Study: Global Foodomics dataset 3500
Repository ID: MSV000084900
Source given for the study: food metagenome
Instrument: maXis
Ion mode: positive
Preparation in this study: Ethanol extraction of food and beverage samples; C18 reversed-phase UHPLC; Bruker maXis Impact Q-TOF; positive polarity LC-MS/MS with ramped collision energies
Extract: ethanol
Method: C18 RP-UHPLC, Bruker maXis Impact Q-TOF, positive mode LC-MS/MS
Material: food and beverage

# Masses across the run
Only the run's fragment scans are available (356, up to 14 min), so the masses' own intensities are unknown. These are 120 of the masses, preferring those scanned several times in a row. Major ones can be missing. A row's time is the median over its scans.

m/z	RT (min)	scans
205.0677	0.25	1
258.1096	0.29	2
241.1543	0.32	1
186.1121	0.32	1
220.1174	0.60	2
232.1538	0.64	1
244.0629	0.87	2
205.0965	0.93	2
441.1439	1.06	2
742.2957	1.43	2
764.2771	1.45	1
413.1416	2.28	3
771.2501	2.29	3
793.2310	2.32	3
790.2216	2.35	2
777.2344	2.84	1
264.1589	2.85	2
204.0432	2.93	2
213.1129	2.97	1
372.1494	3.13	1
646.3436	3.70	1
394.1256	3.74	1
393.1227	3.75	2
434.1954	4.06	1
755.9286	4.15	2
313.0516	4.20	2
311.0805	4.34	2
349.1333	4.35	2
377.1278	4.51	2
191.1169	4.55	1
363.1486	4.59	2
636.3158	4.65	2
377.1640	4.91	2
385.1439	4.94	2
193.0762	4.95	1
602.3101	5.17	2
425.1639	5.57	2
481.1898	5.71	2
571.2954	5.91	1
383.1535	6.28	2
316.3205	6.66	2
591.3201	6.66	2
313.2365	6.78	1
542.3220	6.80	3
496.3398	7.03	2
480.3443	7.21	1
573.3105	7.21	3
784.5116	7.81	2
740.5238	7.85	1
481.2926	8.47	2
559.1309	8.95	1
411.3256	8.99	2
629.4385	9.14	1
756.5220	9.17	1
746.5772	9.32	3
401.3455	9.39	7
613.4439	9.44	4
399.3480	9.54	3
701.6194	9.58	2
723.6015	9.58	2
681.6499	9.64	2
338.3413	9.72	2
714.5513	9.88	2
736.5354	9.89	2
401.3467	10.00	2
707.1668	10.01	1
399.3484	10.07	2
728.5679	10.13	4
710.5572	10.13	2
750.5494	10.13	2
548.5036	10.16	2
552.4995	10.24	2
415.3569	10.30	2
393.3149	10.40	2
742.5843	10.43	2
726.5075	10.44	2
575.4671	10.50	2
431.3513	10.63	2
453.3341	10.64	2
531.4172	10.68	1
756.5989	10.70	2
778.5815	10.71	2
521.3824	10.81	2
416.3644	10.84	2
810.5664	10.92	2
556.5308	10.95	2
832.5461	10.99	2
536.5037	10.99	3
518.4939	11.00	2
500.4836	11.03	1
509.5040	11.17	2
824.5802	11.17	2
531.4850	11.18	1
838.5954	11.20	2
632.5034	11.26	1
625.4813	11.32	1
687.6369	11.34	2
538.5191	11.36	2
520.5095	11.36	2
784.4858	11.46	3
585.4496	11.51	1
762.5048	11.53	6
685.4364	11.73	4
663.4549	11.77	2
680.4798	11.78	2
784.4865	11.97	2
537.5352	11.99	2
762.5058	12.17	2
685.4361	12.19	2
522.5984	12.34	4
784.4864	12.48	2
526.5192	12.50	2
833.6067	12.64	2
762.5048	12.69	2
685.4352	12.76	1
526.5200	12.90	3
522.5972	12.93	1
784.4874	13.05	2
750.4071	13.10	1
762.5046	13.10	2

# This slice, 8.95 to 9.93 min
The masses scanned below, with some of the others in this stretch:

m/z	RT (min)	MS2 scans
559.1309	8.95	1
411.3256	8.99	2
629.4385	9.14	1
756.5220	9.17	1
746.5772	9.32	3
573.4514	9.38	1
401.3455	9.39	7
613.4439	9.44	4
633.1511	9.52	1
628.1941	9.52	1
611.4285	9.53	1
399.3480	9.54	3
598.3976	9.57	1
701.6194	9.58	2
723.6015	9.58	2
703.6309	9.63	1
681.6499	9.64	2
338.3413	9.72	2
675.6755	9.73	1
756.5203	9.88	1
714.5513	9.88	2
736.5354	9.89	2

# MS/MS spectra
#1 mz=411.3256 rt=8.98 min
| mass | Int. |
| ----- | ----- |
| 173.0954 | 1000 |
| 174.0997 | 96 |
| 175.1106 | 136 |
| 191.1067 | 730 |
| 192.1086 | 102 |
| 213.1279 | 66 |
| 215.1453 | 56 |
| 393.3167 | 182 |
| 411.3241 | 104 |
The ion is C28H43O2+. Confidence 1.00. Likely class: Steroids and steroid derivatives.
Peak formulas, by exact mass: 173.0954 C12H13O+ | 175.1106 C12H15O+ | 191.1067 C12H15O2+ | 213.1279 C15H17O+ | 411.3241 precursor

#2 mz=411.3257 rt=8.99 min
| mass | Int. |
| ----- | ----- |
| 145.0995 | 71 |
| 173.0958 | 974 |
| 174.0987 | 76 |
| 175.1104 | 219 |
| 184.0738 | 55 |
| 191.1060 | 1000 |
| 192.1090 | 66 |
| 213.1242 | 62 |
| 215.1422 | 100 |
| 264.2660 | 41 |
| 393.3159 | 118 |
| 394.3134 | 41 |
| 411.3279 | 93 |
The ion is C28H43O2+. Confidence 1.00.
Peak formulas, by exact mass: 173.0958 C12H13O+ | 175.1104 C12H15O+ | 191.1060 C12H15O2+ | 215.1422 C15H19O+ | 393.3159 C28H41O+ | 411.3279 precursor

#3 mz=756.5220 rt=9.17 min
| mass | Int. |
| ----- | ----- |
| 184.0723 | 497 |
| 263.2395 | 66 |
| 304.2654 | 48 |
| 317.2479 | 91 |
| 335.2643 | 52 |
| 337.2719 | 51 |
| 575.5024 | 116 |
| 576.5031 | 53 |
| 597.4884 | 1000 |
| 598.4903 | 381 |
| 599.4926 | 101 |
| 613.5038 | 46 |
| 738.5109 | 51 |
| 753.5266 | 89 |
Tentatively the lipid PE 36:4;O (C41H74NO9P, [M+H]+). Confidence 0.60.
Peak formulas, by exact mass: 184.0723 C5H15NO4P+ | 317.2479 C21H33O2+ | 337.2719 C21H37O3+ | 575.5024 C37H67O4+ | 597.4884 C39H65O4+

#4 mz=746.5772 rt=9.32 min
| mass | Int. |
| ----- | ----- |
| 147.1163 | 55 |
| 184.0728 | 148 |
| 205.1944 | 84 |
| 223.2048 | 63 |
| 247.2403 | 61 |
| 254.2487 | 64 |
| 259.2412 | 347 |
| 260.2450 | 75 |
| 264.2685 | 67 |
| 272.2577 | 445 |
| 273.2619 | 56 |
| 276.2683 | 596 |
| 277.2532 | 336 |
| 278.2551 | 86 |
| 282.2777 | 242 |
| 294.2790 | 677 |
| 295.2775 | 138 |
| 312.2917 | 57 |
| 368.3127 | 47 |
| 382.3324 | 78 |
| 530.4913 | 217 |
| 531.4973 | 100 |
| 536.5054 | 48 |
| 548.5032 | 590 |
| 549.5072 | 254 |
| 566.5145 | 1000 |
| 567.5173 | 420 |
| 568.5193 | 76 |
C41H80NO10+; most likely C41H79NO10 as [M+H]+. No structure assigned. Confidence 0.99.
Peak formulas, by exact mass: 147.1163 C11H15+ | 205.1944 C15H25+ | 223.2048 C15H27O+ | 247.2403 C18H31+ | 259.2412 C19H31+ | 264.2685 C18H34N+ | 272.2577 C16H34NO2+ | 276.2683 C19H34N+ | 277.2532 C19H33O+ | 282.2777 C18H36NO+ | 294.2790 C19H36NO+ | 368.3127 C22H42NO3+ | 382.3324 C23H44NO3+ | 548.5032 C35H66NO3+ | 566.5145 C35H68NO4+

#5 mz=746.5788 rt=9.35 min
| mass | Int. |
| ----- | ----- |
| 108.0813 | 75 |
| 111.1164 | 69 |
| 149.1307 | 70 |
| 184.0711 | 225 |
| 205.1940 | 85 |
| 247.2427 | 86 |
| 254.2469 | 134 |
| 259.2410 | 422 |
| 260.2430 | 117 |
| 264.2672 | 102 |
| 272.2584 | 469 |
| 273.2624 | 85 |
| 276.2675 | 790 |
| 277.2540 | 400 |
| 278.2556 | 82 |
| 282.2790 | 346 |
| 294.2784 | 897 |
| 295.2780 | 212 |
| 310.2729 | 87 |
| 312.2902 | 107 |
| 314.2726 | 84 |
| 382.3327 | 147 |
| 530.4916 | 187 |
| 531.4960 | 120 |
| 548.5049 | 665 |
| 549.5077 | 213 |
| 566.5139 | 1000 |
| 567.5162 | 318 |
C41H80NO10+; most likely C41H79NO10 as [M+H]+. No structure assigned. Confidence 0.99.
Peak formulas, by exact mass: 108.0813 C7H10N+ | 111.1164 C8H15+ | 205.1940 C15H25+ | 254.2469 C16H32NO+ | 259.2410 C19H31+ | 264.2672 C18H34N+ | 272.2584 C16H34NO2+ | 276.2675 C19H34N+ | 282.2790 C18H36NO+ | 294.2784 C19H36NO+ | 310.2729 C19H36NO2+ | 312.2902 C19H38NO2+ | 531.4960 C32H67O5+ | 548.5049 C35H66NO3+ | 566.5139 C35H68NO4+

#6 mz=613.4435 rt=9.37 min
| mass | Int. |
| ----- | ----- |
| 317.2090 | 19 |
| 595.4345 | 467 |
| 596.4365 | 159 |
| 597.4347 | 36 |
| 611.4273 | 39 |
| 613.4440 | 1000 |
C36H62NaO6+; most likely C36H62O6 as [M+Na]+. No structure assigned. Confidence 0.79.
Peak formulas, by exact mass: 595.4345 C36H60NaO5+ | 613.4440 precursor

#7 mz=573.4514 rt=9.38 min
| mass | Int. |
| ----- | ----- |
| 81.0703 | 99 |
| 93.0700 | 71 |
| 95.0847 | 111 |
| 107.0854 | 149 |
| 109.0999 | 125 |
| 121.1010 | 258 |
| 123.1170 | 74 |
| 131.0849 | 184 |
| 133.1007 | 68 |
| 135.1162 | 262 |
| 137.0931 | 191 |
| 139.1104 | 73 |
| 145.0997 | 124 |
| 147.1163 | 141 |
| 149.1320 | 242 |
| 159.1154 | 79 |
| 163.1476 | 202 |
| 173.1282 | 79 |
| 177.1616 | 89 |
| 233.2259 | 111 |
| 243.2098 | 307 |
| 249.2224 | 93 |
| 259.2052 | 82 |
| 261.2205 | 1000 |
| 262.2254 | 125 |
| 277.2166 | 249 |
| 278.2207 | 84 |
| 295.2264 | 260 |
Ion formula probably C36H61O5+. Confidence 0.90.
Peak formulas, by exact mass: 81.0703 C6H9+ | 93.0700 C7H9+ | 95.0847 C7H11+ | 107.0854 C8H11+ | 109.0999 C8H13+ | 121.1010 C9H13+ | 123.1170 C9H15+ | 131.0849 C10H11+ | 133.1007 C10H13+ | 135.1162 C10H15+ | 139.1104 C9H15O+ | 147.1163 C11H15+ | 149.1320 C11H17+ | 159.1154 C12H15+ | 163.1476 C12H19+ | 233.2259 C17H29+ | 243.2098 C18H27+ | 259.2052 C18H27O+ | 261.2205 C18H29O+ | 277.2166 C18H29O2+ | 295.2264 C18H31O3+

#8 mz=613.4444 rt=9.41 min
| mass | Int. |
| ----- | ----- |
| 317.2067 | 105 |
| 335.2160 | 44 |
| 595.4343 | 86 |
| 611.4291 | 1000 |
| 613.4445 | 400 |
Ion formula probably C36H62NaO6+. This scan alone may not settle the call.

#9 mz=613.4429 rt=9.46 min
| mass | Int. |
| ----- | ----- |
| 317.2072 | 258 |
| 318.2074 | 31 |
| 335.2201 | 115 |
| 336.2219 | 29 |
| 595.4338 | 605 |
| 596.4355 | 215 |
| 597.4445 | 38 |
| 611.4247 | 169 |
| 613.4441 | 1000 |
C36H62NaO6+; most likely C36H62O6 as [M+Na]+. No structure assigned. Confidence 0.80.
Peak formulas, by exact mass: 317.2072 C18H30NaO3+ | 595.4338 C36H60NaO5+ | 613.4441 precursor

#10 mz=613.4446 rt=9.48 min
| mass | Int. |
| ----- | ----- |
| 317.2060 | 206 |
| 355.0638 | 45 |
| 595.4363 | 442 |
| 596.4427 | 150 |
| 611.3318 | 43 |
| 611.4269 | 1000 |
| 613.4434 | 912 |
Ion formula probably C36H62NaO6+. This scan alone may not settle the call.

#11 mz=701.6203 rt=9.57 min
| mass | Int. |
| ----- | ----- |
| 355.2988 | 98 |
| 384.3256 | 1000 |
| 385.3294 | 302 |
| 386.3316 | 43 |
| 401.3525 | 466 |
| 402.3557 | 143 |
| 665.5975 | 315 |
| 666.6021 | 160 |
Ion formula probably C44H81N2O4+. Confidence 0.67.
Chance of each structure for C44H80N2O4 [M+H]+: 0.28 CCCCCCC(O)CCCCCCCCCCC(=O)NCc1cccc(CNC(=O)CCCCCCCCCCC(O)CCCCCC)c1 | 0.17 CCCCCCC(O)CCCCCCCCCCC(=O)NCc1ccc(CNC(=O)CCCCCCCCCCC(O)CCCCCC)cc1 | 0.03 CCCCCCCC(O)CCCCCCCCCC(=O)NCc1cccc(CNC(=O)CCCCCCCCCC(O)CCCCCCC)c1 | 0.52 none of these
Peak formulas, by exact mass: 355.2988 C25H39O+ | 384.3256 C26H42NO+ | 401.3525 C26H45N2O+ | 665.5975 C44H77N2O2+ | 666.6021 C44H78N2O2+•

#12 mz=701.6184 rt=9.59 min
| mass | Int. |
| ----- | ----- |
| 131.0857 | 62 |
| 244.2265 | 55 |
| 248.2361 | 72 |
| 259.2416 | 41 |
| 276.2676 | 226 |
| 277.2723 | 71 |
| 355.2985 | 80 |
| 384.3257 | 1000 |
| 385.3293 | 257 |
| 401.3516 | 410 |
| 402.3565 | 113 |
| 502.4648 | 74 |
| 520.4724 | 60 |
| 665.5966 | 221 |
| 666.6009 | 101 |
C44H81N2O4+; most likely C44H80N2O4 as [M+H]+. No structure assigned. This scan alone may not settle the call. Confidence 0.71.
Chance of each structure for C44H80N2O4 [M+H]+: 0.23 CCCCCCC(O)CCCCCCCCCCC(=O)NCc1cccc(CNC(=O)CCCCCCCCCCC(O)CCCCCC)c1 | 0.05 CCCCCCCCCCCCCC(O)CCCC(=O)NCc1cccc(CNC(=O)CCCC(O)CCCCCCCCCCCCC)c1 | 0.03 CCCCCCCC(O)CCCCCCCCCC(=O)NCc1cccc(CNC(=O)CCCCCCCCCC(O)CCCCCCC)c1 | 0.69 none of these
Peak formulas, by exact mass: 131.0857 C10H11+ | 244.2265 C14H30NO2+ | 248.2361 C17H30N+ | 259.2416 C19H31+ | 276.2676 C19H34N+ | 355.2985 C25H39O+ | 384.3257 C26H42NO+ | 401.3516 C26H45N2O+ | 520.4724 C33H62NO3+ | 665.5966 C44H77N2O2+

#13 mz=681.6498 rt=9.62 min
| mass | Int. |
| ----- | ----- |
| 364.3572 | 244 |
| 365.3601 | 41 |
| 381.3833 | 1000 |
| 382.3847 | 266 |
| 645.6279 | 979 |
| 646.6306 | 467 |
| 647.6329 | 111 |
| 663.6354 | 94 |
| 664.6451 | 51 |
[M+H]+ of C42H84N2O4; a weak lead is CCCCCCC(O)CCCCCCCCCCC(=O)NCCCCCCNC(=O)CCCCCCCCCCC(O)CCCCCC or something close to it. Confidence 0.51.
Peak formulas, by exact mass: 364.3572 C24H46NO+ | 381.3833 C24H49N2O+ | 645.6279 C42H81N2O2+ | 663.6354 C42H83N2O3+

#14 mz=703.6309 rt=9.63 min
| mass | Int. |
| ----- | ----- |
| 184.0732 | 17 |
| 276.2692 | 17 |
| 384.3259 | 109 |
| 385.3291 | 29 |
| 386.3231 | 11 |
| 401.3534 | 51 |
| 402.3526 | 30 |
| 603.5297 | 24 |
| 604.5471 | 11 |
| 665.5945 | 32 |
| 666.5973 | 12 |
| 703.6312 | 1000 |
Appears at about the same time as scan 13, and the two masses fit one molecule, C42H84N2O4, as [M+H]+ there and [M+Na]+ here. From this scan alone: [M+H]+ of C44H82N2O4; a weak lead is CCCCCCCCC=CCCCCCCCC(=O)OCC(CN1CCN(C)CC1)OC(=O)CCCCCCCC=CCCCCCCCC or something close to it. This scan alone may not settle the call. Confidence 0.63.
Peak formulas, by exact mass: 276.2692 C19H34N+ | 384.3259 C26H42NO+ | 401.3534 C26H45N2O+ | 603.5297 C39H71O4+ | 703.6312 precursor

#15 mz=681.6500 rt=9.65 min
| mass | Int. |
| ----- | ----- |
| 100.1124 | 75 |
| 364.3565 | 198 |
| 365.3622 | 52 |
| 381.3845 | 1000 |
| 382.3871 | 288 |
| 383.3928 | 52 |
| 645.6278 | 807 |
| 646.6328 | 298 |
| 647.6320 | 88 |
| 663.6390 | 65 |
[M+H]+ of C42H84N2O4; a weak lead is CCCCCCC(O)CCCCCCCCCCC(=O)NCCCCCCNC(=O)CCCCCCCCCCC(O)CCCCCC or something close to it. Confidence 0.51.
Peak formulas, by exact mass: 100.1124 C6H14N+ | 364.3565 C24H46NO+ | 381.3845 C24H49N2O+ | 645.6278 C42H81N2O2+ | 663.6390 C42H83N2O3+

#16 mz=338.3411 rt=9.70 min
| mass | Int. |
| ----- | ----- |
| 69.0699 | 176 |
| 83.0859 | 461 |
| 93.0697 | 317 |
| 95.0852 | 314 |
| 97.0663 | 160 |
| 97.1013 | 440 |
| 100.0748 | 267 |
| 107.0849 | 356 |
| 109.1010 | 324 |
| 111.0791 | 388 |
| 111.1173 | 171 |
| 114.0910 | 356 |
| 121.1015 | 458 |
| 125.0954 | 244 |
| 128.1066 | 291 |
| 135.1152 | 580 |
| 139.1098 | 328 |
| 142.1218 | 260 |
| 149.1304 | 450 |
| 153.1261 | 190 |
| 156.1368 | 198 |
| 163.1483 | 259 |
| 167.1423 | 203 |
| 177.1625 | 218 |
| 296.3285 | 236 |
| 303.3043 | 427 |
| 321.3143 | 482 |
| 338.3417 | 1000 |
Tentatively the lipid FA 22:1 amide (C22H43NO, [M+H]+). Confidence 0.53.
Peak formulas, by exact mass: 69.0699 C5H9+ | 83.0859 C6H11+ | 93.0697 C7H9+ | 95.0852 C7H11+ | 97.1013 C7H13+ | 100.0748 C5H10NO+ | 107.0849 C8H11+ | 109.1010 C8H13+ | 111.0791 C7H11O+ | 111.1173 C8H15+ | 114.0910 C6H12NO+ | 121.1015 C9H13+ | 125.0954 C8H13O+ | 128.1066 C7H14NO+ | 142.1218 C8H16NO+ | 153.1261 C10H17O+ | 163.1483 C12H19+ | 167.1423 C11H19O+ | 177.1625 C13H21+ | 303.3043 C22H39+ | 321.3143 C22H41O+ | 338.3417 precursor

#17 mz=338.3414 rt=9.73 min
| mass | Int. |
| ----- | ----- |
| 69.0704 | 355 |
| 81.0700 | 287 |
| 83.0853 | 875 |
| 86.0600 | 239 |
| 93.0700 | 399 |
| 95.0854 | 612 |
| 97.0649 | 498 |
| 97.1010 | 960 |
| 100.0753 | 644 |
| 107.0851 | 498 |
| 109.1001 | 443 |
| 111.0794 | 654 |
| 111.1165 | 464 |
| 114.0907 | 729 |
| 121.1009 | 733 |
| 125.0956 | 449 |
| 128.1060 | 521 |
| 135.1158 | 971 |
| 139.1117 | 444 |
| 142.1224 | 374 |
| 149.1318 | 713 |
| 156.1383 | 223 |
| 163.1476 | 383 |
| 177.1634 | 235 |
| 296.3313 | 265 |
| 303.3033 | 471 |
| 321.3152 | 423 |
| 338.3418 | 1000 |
The ion is C22H44NO+. Confidence 1.00.
Peak formulas, by exact mass: 69.0704 C5H9+ | 81.0700 C6H9+ | 83.0853 C6H11+ | 86.0600 C4H8NO+ | 93.0700 C7H9+ | 95.0854 C7H11+ | 97.0649 C6H9O+ | 97.1010 C7H13+ | 100.0753 C5H10NO+ | 107.0851 C8H11+ | 109.1001 C8H13+ | 111.0794 C7H11O+ | 111.1165 C8H15+ | 114.0907 C6H12NO+ | 121.1009 C9H13+ | 125.0956 C8H13O+ | 128.1060 C7H14NO+ | 135.1158 C10H15+ | 139.1117 C9H15O+ | 142.1224 C8H16NO+ | 149.1318 C11H17+ | 156.1383 C9H18NO+ | 163.1476 C12H19+ | 177.1634 C13H21+ | 296.3313 C20H42N+ | 303.3033 C22H39+ | 321.3152 C22H41O+ | 338.3418 precursor

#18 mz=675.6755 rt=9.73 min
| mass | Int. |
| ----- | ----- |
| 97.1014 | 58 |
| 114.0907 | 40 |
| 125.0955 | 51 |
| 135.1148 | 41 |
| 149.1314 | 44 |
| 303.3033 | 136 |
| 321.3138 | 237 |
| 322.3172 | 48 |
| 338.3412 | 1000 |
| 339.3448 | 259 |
Appears at about the same time as scan 16, and the two masses fit one molecule, C22H43NO, as [M+H]+ there and [2M+H]+ here. The ion is then C44H87N2O2+.
Peak formulas, by exact mass: 97.1014 C7H13+ | 114.0907 C6H12NO+ | 125.0955 C8H13O+ | 149.1314 C11H17+ | 303.3033 C22H39+ | 321.3138 C22H41O+ | 338.3412 C22H44NO+

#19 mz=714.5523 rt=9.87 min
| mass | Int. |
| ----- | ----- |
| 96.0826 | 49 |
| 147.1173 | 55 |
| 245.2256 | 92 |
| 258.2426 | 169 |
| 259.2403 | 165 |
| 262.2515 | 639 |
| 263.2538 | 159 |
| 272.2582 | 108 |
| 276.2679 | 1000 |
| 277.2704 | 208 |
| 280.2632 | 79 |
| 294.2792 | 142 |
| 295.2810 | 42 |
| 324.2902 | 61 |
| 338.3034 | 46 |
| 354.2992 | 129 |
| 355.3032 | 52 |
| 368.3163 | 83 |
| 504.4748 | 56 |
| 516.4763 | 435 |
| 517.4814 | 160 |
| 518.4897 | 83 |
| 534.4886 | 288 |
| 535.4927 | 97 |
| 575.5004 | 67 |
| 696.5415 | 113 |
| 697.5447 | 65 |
C40H76NO9+; most likely C40H75NO9 as [M+H]+. No structure assigned. Confidence 0.98. Likely class: Sphingolipids.
Peak formulas, by exact mass: 147.1173 C11H15+ | 245.2256 C18H29+ | 258.2426 C15H32NO2+ | 259.2403 C19H31+ | 262.2515 C18H32N+ | 272.2582 C16H34NO2+ | 276.2679 C19H34N+ | 280.2632 C18H34NO+ | 294.2792 C19H36NO+ | 324.2902 C20H38NO2+ | 338.3034 C21H40NO2+ | 354.2992 C21H40NO3+ | 368.3163 C22H42NO3+ | 504.4748 C33H62NO2+ | 516.4763 C34H62NO2+ | 518.4897 C34H64NO2+ | 534.4886 C34H64NO3+ | 575.5004 C37H67O4+ | 696.5415 C40H74NO8+

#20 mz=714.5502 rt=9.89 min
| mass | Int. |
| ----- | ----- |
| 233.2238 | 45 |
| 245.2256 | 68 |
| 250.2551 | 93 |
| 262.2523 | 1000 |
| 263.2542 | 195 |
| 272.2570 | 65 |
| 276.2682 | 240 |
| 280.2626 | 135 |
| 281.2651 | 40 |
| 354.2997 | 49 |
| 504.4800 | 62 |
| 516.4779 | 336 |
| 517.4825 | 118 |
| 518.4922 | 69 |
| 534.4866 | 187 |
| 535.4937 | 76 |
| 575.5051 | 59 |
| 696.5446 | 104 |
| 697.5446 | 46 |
Tentatively the lipid HexCer 34:2;O3 (C40H75NO9, [M+H]+). Confidence 0.52.
Peak formulas, by exact mass: 245.2256 C18H29+ | 262.2523 C18H32N+ | 272.2570 C16H34NO2+ | 276.2682 C19H34N+ | 280.2626 C18H34NO+ | 354.2997 C21H40NO3+ | 516.4779 C34H62NO2+ | 518.4922 C34H64NO2+ | 534.4866 C34H64NO3+

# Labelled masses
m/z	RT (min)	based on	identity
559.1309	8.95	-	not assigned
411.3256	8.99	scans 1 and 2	C28H43O2+
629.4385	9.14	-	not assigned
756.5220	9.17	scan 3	tentatively PE 36:4;O, C41H74NO9P [M+H]+
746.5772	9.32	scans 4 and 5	probably C41H79NO10 [M+H]+
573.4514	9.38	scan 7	tentatively C36H61O5+
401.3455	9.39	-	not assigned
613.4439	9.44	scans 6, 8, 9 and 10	probably C36H62O6 [M+Na]+
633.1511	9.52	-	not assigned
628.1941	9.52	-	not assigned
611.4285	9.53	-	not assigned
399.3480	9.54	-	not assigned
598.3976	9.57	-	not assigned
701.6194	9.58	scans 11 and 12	probably C44H80N2O4 [M+H]+
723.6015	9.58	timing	probably [M+Na]+ of the molecule that gives 701.6194 (C44H80N2O4)
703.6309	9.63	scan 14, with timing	tentatively CCCCCCCCC=CCCCCCCCC(=O)OCC(CN1CCN(C)CC1)OC(=O)CCCCCCCC=CCCCCCCCC or an isomer, C44H82N2O4 [M+H]+, though it may just be [M+Na]+ of the molecule that gives 681.6499 (C42H84N2O4), usually a lab contaminant
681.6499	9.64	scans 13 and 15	tentatively CCCCCCC(O)CCCCCCCCCCC(=O)NCCCCCCNC(=O)CCCCCCCCCCC(O)CCCCCC or an isomer, C42H84N2O4 [M+H]+, usually a lab contaminant
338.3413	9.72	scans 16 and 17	tentatively FA 22:1 amide, C22H43NO [M+H]+, usually a lab contaminant
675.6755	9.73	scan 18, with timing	probably [2M+H]+ of the molecule that gives 338.3413 (tentatively FA 22:1 amide), usually a lab contaminant
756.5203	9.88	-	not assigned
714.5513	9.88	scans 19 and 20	tentatively HexCer 34:2;O3, C40H75NO9 [M+H]+
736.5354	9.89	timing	probably [M+Na]+ of the molecule that gives 714.5513 (tentatively HexCer 34:2;O3)

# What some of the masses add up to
- At 9.58 min, 2 masses probably come from one molecule, C44H80N2O4: 701.6194 [M+H]+ and 723.6015 [M+Na]+.
- At 9.72 min, 2 masses probably come from one molecule, tentatively FA 22:1 amide (C22H43NO), usually a lab contaminant: 338.3413 [M+H]+ and 675.6755 [2M+H]+.
- At 9.88 min, 2 masses probably come from one molecule, tentatively HexCer 34:2;O3 (C40H75NO9): 714.5513 [M+H]+ and 736.5354 [M+Na]+.